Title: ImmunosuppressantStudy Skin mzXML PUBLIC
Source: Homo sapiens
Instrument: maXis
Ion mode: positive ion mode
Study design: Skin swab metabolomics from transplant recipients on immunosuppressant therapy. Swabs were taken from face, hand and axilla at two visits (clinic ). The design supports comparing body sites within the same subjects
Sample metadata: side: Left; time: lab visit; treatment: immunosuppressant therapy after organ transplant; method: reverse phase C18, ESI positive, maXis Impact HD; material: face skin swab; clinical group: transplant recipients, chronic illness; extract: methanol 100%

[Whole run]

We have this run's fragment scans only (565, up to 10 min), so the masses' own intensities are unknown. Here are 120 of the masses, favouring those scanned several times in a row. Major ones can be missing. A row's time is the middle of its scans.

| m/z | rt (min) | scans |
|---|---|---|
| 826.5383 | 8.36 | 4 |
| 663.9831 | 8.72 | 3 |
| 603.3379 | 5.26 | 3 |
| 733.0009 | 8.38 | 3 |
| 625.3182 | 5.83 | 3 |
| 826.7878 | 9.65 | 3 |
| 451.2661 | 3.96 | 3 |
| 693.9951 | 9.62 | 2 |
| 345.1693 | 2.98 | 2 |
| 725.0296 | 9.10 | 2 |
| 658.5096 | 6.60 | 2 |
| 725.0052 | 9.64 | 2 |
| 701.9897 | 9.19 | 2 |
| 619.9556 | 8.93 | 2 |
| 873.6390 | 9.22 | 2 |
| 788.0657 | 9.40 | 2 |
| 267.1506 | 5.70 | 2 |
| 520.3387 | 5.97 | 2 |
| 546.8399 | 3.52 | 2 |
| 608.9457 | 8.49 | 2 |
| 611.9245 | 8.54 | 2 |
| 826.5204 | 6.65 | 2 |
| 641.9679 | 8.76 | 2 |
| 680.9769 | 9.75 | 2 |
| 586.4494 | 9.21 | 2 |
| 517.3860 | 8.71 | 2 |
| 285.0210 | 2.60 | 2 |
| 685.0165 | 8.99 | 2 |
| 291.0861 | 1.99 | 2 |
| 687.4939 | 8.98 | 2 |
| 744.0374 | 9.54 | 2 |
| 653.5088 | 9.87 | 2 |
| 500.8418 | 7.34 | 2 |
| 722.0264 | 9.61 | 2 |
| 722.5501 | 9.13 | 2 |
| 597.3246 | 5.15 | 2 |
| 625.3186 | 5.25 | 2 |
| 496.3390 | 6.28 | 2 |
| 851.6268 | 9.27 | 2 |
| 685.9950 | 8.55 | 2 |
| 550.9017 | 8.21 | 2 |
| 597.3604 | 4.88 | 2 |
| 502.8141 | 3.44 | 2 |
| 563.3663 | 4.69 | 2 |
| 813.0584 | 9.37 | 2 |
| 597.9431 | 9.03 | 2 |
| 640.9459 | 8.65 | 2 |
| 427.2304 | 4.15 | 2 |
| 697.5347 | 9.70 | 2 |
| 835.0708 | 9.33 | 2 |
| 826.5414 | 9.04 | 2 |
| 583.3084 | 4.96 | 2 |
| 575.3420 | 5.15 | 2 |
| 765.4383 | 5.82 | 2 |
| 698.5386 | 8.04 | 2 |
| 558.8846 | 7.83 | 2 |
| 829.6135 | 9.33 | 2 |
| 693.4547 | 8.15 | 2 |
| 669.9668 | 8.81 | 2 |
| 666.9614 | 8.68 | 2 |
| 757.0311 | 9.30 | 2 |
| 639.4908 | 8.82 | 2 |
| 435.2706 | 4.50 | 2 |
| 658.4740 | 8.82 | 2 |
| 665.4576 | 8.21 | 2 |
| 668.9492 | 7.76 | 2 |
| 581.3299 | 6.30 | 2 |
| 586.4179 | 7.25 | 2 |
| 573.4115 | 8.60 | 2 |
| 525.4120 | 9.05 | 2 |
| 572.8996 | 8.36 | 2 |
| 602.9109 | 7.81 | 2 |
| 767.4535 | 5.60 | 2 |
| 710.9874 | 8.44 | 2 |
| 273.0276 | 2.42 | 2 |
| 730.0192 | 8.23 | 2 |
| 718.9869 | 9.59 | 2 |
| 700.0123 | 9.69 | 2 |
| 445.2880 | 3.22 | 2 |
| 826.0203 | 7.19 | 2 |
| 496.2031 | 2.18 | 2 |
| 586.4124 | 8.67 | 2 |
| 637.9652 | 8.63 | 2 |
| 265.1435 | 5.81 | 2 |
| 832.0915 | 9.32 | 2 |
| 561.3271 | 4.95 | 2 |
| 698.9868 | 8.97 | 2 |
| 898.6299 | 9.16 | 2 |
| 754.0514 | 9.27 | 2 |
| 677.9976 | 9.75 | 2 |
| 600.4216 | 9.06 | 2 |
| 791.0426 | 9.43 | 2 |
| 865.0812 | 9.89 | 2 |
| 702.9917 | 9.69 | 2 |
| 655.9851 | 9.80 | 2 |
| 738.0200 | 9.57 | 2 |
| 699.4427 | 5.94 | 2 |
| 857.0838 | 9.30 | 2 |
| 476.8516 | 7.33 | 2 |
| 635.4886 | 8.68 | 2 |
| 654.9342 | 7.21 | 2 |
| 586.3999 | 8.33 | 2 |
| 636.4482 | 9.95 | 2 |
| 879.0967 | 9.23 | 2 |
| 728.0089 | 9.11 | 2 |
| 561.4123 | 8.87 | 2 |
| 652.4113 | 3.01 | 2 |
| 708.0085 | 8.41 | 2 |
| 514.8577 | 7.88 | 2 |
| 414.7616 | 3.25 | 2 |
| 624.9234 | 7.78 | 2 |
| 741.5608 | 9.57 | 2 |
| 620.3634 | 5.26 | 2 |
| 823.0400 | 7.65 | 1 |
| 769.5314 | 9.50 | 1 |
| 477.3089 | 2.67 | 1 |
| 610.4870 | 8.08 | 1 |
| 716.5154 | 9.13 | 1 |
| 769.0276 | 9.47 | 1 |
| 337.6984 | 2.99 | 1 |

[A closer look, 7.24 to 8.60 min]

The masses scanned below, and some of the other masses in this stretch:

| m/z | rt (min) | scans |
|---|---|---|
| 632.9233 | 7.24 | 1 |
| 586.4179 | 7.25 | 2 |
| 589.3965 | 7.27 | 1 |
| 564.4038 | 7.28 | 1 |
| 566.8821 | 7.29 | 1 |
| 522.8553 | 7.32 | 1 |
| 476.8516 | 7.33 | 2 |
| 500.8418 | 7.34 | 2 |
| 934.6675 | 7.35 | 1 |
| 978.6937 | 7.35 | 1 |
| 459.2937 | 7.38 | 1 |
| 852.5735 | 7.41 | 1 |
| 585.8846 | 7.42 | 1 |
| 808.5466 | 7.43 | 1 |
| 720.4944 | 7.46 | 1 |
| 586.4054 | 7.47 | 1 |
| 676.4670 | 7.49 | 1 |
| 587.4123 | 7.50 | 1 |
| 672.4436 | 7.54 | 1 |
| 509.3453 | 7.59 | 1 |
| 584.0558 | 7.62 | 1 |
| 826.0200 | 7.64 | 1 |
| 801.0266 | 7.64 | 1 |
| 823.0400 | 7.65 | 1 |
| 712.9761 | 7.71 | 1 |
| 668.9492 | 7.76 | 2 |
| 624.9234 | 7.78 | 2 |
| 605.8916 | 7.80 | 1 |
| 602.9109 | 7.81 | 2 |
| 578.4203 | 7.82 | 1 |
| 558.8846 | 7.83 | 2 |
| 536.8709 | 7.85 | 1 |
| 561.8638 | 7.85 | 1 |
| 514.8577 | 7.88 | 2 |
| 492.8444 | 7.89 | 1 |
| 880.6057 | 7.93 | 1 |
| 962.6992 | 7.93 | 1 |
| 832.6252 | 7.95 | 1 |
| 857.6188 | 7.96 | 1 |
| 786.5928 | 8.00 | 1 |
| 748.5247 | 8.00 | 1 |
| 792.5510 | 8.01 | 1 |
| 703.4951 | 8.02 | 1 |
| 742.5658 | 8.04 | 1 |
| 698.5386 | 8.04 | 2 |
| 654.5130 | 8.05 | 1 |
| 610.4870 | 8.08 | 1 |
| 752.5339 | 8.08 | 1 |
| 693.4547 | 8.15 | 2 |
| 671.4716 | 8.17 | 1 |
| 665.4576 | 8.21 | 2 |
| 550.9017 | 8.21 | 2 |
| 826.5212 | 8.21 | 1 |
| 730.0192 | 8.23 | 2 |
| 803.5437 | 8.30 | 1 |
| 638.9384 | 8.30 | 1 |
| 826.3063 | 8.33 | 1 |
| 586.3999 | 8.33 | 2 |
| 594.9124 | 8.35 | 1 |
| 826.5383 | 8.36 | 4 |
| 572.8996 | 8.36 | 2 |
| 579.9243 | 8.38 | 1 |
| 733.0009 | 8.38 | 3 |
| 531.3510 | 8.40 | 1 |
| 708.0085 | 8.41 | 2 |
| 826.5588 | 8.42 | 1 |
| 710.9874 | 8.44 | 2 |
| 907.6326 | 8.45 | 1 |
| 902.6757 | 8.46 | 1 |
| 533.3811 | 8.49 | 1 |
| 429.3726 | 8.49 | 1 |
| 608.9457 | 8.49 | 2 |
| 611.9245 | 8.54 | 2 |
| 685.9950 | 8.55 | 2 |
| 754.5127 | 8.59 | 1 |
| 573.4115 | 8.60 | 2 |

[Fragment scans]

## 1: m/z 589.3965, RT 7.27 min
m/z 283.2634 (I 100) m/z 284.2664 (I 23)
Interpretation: Ranked ion formulas (unconfirmed): C31H57O10+, score 0.27.

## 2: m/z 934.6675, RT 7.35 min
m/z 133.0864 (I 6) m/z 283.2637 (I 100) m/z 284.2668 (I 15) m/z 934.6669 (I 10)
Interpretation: [M+NH4]+ of C46H92O17; a weak lead is CCCCCCCCCCCCCCCC(=O)OCCOCCOCCOCCOCCOCCOCCOCCOCCOCCOCCOCCOCCOCCOCCO or something close to it. Confidence 0.70. Class: Fatty Acyls.

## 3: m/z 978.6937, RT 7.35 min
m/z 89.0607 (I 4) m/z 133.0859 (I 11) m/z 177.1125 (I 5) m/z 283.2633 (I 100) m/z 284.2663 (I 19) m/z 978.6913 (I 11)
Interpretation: C48H100NO18+; most likely C48H96O18 as [M+NH4]+. No structure assigned. Confidence 0.89.
Chance of each structure for C48H96O18 [M+NH4]+:
  22% CCCCCCCCCCCCCCCC(=O)OCCOCCOCCOCCOCCOCCOCCOCCOCCOCCOCCOCCOCCOCCOCCOCCO (in silico)
  78% other
Annotated peaks:
  978.6913 C48H100NO18+ (precursor)
  89.0607 C4H9O2+

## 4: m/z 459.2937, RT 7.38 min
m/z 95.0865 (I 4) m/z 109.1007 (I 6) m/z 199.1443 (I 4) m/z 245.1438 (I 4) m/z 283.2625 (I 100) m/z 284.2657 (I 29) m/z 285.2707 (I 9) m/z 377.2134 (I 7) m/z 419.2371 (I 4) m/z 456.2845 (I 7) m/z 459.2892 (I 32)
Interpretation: Low-mass fragments fit 109.1007 C8H13+.

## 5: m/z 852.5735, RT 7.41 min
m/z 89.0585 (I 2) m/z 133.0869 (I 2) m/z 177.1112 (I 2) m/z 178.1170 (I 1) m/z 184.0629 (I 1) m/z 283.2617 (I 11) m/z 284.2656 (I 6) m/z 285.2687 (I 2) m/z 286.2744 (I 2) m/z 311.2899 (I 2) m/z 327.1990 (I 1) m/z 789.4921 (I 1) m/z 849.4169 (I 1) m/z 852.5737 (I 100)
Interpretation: Best ion formula, uncertain: C47H83NO10P+. Confidence 0.56.
Annotated peaks:
  852.5737 C47H83NO10P+ (precursor)
  286.2744 C17H36NO2+

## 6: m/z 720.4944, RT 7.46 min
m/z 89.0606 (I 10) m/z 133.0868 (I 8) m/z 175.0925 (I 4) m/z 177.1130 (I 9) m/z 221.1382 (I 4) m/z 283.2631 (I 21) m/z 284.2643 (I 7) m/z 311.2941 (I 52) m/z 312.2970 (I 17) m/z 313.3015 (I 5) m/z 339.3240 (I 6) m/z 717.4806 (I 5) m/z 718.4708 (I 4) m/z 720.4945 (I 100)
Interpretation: Low-mass fragments fit 89.0606 C4H9O2+. Possible markers: 89.0606 (polyethylene glycol unit).

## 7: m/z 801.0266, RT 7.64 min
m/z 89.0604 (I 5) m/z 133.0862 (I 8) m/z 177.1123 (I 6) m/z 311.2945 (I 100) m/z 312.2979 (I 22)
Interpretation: Low-mass fragments fit 89.0604 C4H9O2+.

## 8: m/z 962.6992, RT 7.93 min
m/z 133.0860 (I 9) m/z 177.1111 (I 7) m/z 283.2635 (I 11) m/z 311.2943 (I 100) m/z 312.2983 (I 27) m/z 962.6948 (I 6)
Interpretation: C48H100NO17+; most likely C48H96O17 as [M+NH4]+. No structure assigned. Confidence 0.81.
Chance of each structure for C48H96O17 [M+NH4]+:
  16% CCCCCCCCCCCCCCCCCC(=O)OCCOCCOCCOCCOCCOCCOCCOCCOCCOCCOCCOCCOCCOCCOCCO (in silico)
  84% other

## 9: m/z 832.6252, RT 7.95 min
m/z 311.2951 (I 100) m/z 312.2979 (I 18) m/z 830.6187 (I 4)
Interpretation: C42H88NO14+; most likely C42H84O14 as [M+NH4]+. No structure assigned. The selected precursor is its M+2 isotope peak. Confidence 0.75.

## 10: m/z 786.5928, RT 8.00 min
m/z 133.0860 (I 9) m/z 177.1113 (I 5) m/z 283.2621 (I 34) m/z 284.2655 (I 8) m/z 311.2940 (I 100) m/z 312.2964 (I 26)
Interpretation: [M+NH4]+ of C40H80O13; a weak lead is CCCCCCCCCCCCCCCCCC(=O)OCCOCCOCCOCCOCCOCCOCCOCCOCCOCCOCCO or something close to it. Confidence 0.65.

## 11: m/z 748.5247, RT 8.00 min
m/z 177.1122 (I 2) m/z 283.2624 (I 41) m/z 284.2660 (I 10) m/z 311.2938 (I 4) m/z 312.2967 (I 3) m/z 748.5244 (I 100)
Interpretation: Best ion formula, uncertain: C38H76NaO12+. The selected precursor is its M+1 isotope peak. Confidence 0.66.

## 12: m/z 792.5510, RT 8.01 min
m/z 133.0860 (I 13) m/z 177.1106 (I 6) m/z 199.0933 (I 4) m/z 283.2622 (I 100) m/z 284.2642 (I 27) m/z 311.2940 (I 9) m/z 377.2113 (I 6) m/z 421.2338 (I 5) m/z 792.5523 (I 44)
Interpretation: Best ion formula, uncertain: C45H79NO8P+. A better scan would help confirm this. Confidence 0.72.
Annotated peaks:
  792.5523 C45H79NO8P+ (precursor)
  421.2338 C20H38O7P+

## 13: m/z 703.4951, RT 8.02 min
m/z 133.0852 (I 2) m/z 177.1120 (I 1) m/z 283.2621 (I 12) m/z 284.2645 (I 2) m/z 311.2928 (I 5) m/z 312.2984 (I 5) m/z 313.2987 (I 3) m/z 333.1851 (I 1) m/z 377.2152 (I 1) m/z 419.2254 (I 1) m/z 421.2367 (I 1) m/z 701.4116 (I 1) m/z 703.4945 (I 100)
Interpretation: C36H72NaO11+; most likely C36H72O11 as [M+Na]+. No structure assigned. Confidence 0.90. Class: Fatty Acyls. This ion alone may not settle the call.
Annotated peaks:
  703.4945 C36H72NaO11+ (precursor)
  419.2254 C18H36NaO9+

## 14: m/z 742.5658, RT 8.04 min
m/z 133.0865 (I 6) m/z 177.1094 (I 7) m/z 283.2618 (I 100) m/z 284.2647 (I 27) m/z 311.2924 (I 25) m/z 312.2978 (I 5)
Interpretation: Best ion formula, uncertain: C38H80NO12+. This ion alone may not settle the call. Confidence 0.68.

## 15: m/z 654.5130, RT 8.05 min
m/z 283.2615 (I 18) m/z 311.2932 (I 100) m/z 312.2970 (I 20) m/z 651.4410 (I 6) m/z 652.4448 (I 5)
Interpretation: [M+NH4]+ of C34H68O10; probably CCCCCCCCCCCCCCCCCC(=O)OCCOCCOCCOCCOCCOCCOCCOCCO or a near isomer. Confidence 0.71. Class: Fatty Acyls.

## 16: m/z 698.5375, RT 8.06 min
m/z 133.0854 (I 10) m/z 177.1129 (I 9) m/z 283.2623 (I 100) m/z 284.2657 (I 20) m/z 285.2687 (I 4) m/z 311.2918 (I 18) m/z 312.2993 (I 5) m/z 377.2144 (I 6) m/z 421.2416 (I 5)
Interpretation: Appears at about the same time as scan 13, and together they fit one molecule, C36H72O11, as [M+Na]+ there and [M+NH4]+ here. The ion is then C36H76NO11+.
Chance of each structure for C36H72O11 [M+NH4]+:
  39% CCCCCCCCCCCCCCCCCC(=O)OCCOCCOCCOCCOCCOCCOCCOCCOCCO
  61% other

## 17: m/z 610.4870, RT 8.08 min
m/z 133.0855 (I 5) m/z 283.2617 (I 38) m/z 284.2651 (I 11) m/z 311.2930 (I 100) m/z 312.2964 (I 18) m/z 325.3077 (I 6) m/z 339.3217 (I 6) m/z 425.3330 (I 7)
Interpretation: [M+NH4]+ of C32H64O9; a weak lead is CCCCCCCCCCCCCCCCCC(=O)OCCOCCOCCOCCOCCOCCOCCO or something close to it. Confidence 0.52. Class: Fatty Acyls. A better scan would help confirm this.

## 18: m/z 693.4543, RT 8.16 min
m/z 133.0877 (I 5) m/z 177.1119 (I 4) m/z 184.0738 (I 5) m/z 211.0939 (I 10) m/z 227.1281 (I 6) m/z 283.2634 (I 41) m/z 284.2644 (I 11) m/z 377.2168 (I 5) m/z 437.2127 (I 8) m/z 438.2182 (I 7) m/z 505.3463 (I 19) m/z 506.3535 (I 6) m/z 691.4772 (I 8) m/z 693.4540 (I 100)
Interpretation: Best ion formula, uncertain: C37H66NaO10+.
Annotated peaks:
  693.4540 C37H66NaO10+ (precursor)
  437.2127 C21H34NaO8+
  227.1281 C12H19O4+
  211.0939 C9H16NaO4+

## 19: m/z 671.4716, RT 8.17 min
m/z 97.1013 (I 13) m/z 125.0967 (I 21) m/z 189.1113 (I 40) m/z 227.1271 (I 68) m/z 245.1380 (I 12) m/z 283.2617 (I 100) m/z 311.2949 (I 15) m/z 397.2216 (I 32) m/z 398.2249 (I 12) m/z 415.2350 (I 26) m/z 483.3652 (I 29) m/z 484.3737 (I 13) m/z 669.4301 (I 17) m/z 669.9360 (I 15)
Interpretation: Best ion formula, uncertain: C37H67O10+.
Annotated peaks:
  483.3652 C28H51O6+
  415.2350 C21H35O8+
  397.2216 C21H33O7+
  245.1380 C12H21O5+
  227.1271 C12H19O4+
  189.1113 C9H17O4+
  125.0967 C8H13O+
  97.1013 C7H13+

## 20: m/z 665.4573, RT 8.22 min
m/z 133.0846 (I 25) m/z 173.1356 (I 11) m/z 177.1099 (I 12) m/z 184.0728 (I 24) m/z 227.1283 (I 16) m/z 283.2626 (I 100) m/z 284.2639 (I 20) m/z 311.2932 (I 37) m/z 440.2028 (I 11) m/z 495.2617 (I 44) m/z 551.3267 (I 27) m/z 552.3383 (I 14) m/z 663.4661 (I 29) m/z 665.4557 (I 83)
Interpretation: Best ion formula, uncertain: C36H66NaO9+.
Annotated peaks:
  665.4557 C36H66NaO9+ (precursor)
  440.2028 C20H33NaO9+•
  227.1283 C12H19O4+

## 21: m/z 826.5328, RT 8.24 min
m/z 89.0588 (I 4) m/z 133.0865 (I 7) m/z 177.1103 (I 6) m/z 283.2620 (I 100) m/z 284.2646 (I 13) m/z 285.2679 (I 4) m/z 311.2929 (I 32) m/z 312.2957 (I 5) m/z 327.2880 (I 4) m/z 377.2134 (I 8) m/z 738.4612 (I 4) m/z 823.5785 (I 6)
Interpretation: Best ion formula, uncertain: C44H76NO13+. Confidence 0.61.
Annotated peaks:
  738.4612 C43H64NO9+
  327.2880 C20H39O3+

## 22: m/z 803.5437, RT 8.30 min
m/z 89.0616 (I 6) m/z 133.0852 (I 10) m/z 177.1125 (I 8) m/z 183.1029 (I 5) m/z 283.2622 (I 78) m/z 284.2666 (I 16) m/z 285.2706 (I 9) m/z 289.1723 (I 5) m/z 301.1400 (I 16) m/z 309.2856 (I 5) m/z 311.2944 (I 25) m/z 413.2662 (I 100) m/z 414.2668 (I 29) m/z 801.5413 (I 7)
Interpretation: Best ion formula, uncertain: C48H76NaO8+. Confidence 0.81.
Annotated peaks:
  301.1400 C16H22NaO4+

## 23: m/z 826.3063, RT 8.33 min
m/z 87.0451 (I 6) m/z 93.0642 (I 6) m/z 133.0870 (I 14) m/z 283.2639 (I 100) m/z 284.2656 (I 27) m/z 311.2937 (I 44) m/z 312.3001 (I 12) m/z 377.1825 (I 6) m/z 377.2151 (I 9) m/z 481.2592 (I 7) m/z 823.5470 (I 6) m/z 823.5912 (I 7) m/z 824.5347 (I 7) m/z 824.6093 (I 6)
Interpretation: Low-mass fragments fit 87.0451 C4H7O2+.

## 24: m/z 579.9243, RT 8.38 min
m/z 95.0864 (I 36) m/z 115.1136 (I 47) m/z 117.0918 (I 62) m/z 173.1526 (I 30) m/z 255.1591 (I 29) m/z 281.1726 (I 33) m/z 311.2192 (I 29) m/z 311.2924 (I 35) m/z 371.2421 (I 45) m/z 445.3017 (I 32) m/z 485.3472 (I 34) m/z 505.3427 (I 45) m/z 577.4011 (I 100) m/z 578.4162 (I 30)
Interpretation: Low-mass fragments fit 117.0918 C6H13O2+, 95.0864 C7H11+.

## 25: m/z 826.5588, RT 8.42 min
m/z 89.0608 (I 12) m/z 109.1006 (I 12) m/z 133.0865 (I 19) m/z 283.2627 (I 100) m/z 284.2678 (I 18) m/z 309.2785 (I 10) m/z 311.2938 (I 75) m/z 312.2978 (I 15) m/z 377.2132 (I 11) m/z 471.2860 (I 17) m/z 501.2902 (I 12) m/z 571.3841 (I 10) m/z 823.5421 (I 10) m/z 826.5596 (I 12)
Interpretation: Low-mass fragments fit 109.1006 C8H13+, 89.0608 C4H9O2+.

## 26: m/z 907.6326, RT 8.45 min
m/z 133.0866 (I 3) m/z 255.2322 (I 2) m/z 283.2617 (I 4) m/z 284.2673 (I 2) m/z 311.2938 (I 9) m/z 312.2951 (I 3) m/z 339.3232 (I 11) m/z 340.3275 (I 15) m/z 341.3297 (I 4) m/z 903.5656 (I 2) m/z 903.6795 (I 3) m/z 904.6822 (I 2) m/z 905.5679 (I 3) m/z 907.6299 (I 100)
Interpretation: Best ion formula, uncertain: C46H92NaO15+. This ion alone may not settle the call.

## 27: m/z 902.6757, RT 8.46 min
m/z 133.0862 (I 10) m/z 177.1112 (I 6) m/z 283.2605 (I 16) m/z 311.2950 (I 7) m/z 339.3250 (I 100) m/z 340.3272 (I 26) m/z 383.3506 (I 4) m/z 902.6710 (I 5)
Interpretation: [M+NH4]+ of C46H92O15; a weak lead is CCCCCCCCCCCCCCCCCCCC(=O)OCCOCCOCCOCCOCCOCCOCCOCCOCCOCCOCCOCCOCCO or something close to it. Confidence 0.63.
Annotated peaks:
  902.6710 C46H96NO15+ (precursor)
  383.3506 C24H47O3+
  339.3250 C22H43O2+

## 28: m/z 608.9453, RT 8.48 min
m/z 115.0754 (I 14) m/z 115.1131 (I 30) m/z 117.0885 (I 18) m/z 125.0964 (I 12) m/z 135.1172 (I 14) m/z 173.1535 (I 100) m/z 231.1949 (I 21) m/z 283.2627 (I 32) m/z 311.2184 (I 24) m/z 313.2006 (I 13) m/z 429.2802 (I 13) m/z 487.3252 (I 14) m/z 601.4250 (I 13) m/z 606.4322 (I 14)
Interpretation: Low-mass fragments fit 135.1172 C10H15+, 125.0964 C8H13O+.

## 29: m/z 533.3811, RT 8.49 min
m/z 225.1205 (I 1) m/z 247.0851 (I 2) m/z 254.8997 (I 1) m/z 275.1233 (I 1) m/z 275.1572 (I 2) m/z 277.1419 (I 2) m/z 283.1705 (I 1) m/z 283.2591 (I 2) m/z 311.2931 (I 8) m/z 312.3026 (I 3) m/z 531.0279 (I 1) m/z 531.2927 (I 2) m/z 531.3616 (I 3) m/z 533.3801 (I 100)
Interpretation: Best ion formula, uncertain: C30H54NaO6+. This ion alone may not settle the call.

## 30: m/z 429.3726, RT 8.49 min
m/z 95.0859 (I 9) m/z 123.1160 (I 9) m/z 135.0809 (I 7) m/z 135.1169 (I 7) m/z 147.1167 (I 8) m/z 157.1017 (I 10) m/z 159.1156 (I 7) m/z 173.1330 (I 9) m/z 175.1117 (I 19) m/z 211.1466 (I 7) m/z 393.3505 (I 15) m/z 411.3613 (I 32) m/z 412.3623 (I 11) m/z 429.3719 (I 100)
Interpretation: [M+H]+ of C29H48O2; a weak lead is CCC(CCC(C)C1CCC2C3C(=O)C=C4CC(O)CCC4(C)C3CCC12C)C(C)C or something close to it. Confidence 0.51. Class: Steroids and steroid derivatives.
Chance of each structure for C29H48O2 [M+H]+:
  35% CCC(CCC(C)C1CCC2C3C(=O)C=C4CC(O)CCC4(C)C3CCC12C)C(C)C
  7% CCC(CCC(C)C1CCC2C3C(C=O)=C4CC(O)CCC4(C)C3CCC12C)C(C)C
  5% Stigmastane-3,6-dione, CCC(CCC(C)C1CCC2C3CC(=O)C4CC(=O)CCC4(C)C3CCC12C)C(C)C
  53% other
Annotated peaks:
  429.3719 C29H49O2+ (precursor)
  411.3613 C29H47O+ (loss of H2O)
  393.3505 C29H45+ (loss of 2 H2O)
  175.1117 C12H15O+
  173.1330 C13H17+
  157.1017 C12H13+
  147.1167 C11H15+
  135.1169 C10H15+
  135.0809 C9H11O+
  123.1160 C9H15+
  95.0859 C7H11+

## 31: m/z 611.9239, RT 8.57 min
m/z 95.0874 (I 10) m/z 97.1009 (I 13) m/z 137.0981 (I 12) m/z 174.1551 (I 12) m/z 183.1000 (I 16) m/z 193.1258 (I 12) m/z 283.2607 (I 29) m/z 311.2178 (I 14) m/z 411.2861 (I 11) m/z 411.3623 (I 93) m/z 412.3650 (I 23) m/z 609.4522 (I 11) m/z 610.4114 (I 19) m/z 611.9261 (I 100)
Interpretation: Low-mass fragments fit 97.1009 C7H13+.

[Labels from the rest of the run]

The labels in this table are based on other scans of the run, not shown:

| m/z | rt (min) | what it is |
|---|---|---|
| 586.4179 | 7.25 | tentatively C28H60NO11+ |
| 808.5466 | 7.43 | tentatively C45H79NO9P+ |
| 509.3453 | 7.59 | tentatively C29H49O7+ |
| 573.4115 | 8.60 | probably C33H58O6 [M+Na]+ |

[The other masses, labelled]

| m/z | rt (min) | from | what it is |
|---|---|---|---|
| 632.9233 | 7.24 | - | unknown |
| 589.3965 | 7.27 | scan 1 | unknown |
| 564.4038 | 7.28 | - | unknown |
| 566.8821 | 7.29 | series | likely an ethoxylated polymer, one of a series 44.026 Da apart in neutral mass |
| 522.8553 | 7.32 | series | likely an ethoxylated polymer, one of a series 44.026 Da apart in neutral mass |
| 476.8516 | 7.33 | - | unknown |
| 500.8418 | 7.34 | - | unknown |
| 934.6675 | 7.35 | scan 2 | tentatively CCCCCCCCCCCCCCCC(=O)OCCOCCOCCOCCOCCOCCOCCOCCOCCOCCOCCOCCOCCOCCOCCO or an isomer, C46H92O17 [M+NH4]+, usually a lab contaminant |
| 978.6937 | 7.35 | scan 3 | probably C48H96O18 [M+NH4]+ |
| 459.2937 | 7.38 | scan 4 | unknown |
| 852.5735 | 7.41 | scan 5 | tentatively C47H83NO10P+ |
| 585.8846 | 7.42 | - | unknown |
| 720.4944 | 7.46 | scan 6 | unknown |
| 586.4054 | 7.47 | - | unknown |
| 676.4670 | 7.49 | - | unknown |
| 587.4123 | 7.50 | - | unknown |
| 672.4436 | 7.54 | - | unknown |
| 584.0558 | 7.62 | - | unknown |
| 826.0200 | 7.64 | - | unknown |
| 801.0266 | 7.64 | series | likely an ethoxylated polymer, one of a series 44.026 Da apart in neutral mass |
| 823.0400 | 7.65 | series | likely an ethoxylated polymer, one of a series 44.026 Da apart in neutral mass |
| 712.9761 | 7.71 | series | likely an ethoxylated polymer, one of a series 44.026 Da apart in neutral mass |
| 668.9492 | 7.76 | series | likely an ethoxylated polymer, one of a series 44.026 Da apart in neutral mass |
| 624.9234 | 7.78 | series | likely an ethoxylated polymer, one of a series 44.026 Da apart in neutral mass |
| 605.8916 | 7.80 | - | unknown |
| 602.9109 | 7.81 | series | likely an ethoxylated polymer, one of a series 44.026 Da apart in neutral mass |
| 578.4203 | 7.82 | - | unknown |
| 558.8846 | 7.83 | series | likely an ethoxylated polymer, one of a series 44.026 Da apart in neutral mass |
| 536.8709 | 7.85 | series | likely an ethoxylated polymer, one of a series 44.026 Da apart in neutral mass |
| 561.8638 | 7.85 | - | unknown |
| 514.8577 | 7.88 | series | likely an ethoxylated polymer, one of a series 44.026 Da apart in neutral mass |
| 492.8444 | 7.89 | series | likely an ethoxylated polymer, one of a series 44.026 Da apart in neutral mass |
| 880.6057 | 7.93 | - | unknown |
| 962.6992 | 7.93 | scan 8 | probably C48H96O17 [M+NH4]+ |
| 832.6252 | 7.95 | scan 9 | perhaps an isotope peak of C42H88NO14+ |
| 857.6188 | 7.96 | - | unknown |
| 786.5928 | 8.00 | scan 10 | tentatively CCCCCCCCCCCCCCCCCC(=O)OCCOCCOCCOCCOCCOCCOCCOCCOCCOCCOCCO or an isomer, C40H80O13 [M+NH4]+, usually a lab contaminant |
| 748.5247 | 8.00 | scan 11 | perhaps an isotope peak of C38H76NaO12+ |
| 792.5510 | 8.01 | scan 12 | tentatively C45H79NO8P+ |
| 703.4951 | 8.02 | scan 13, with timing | probably [M+Na]+ of the molecule that gives 698.5386 (C36H72O11) |
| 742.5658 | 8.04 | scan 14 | tentatively C38H80NO12+ |
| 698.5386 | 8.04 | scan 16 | probably C36H72O11 [M+NH4]+ |
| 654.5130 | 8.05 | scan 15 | likely CCCCCCCCCCCCCCCCCC(=O)OCCOCCOCCOCCOCCOCCOCCOCCO or an isomer, C34H68O10 [M+NH4]+, usually a lab contaminant |
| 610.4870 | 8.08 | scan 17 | tentatively CCCCCCCCCCCCCCCCCC(=O)OCCOCCOCCOCCOCCOCCOCCO or an isomer, C32H64O9 [M+NH4]+, usually a lab contaminant |
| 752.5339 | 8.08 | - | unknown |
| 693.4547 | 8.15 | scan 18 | tentatively C37H66NaO10+ |
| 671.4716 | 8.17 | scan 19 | tentatively C37H67O10+ |
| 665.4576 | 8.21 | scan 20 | tentatively C36H66NaO9+ |
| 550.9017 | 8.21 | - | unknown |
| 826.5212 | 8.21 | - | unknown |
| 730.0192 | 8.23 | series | likely an ethoxylated polymer, one of a series 44.026 Da apart in neutral mass |
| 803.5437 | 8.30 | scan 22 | tentatively C48H76NaO8+ |
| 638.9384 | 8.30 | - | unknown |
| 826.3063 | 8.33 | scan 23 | unknown |
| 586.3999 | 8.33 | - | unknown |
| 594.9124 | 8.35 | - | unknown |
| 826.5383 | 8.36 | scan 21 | tentatively C44H76NO13+ |
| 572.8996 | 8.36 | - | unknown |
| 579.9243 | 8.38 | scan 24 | unknown |
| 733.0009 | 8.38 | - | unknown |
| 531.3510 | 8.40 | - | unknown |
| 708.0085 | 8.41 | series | likely an ethoxylated polymer, one of a series 44.026 Da apart in neutral mass |
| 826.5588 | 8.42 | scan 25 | unknown |
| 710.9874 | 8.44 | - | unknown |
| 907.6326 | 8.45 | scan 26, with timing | probably [M+Na]+ of the molecule that gives 902.6757 (C46H92O15), usually a lab contaminant |
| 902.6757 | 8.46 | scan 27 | tentatively CCCCCCCCCCCCCCCCCCCC(=O)OCCOCCOCCOCCOCCOCCOCCOCCOCCOCCOCCOCCOCCO or an isomer, C46H92O15 [M+NH4]+, usually a lab contaminant |
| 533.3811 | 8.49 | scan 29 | tentatively C30H54NaO6+ |
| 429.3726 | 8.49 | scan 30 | tentatively CCC(CCC(C)C1CCC2C3C(=O)C=C4CC(O)CCC4(C)C3CCC12C)C(C)C or an isomer, C29H48O2 [M+H]+ |
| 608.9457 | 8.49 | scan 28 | unknown |
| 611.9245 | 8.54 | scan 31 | unknown |
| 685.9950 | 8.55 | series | likely an ethoxylated polymer, one of a series 44.026 Da apart in neutral mass |
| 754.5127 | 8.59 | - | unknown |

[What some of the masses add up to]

- At 8.04 min, 2 masses probably come from one molecule, C36H72O11: 698.5386 [M+NH4]+ and 703.4951 [M+Na]+.
- At 8.46 min, 2 masses probably come from one molecule, tentatively CCCCCCCCCCCCCCCCCCCC(=O)OCCOCCOCCOCCOCCOCCOCCOCCOCCOCCOCCOCCOCCO or an isomer (C46H92O15), usually a lab contaminant: 902.6757 [M+NH4]+ and 907.6326 [M+Na]+.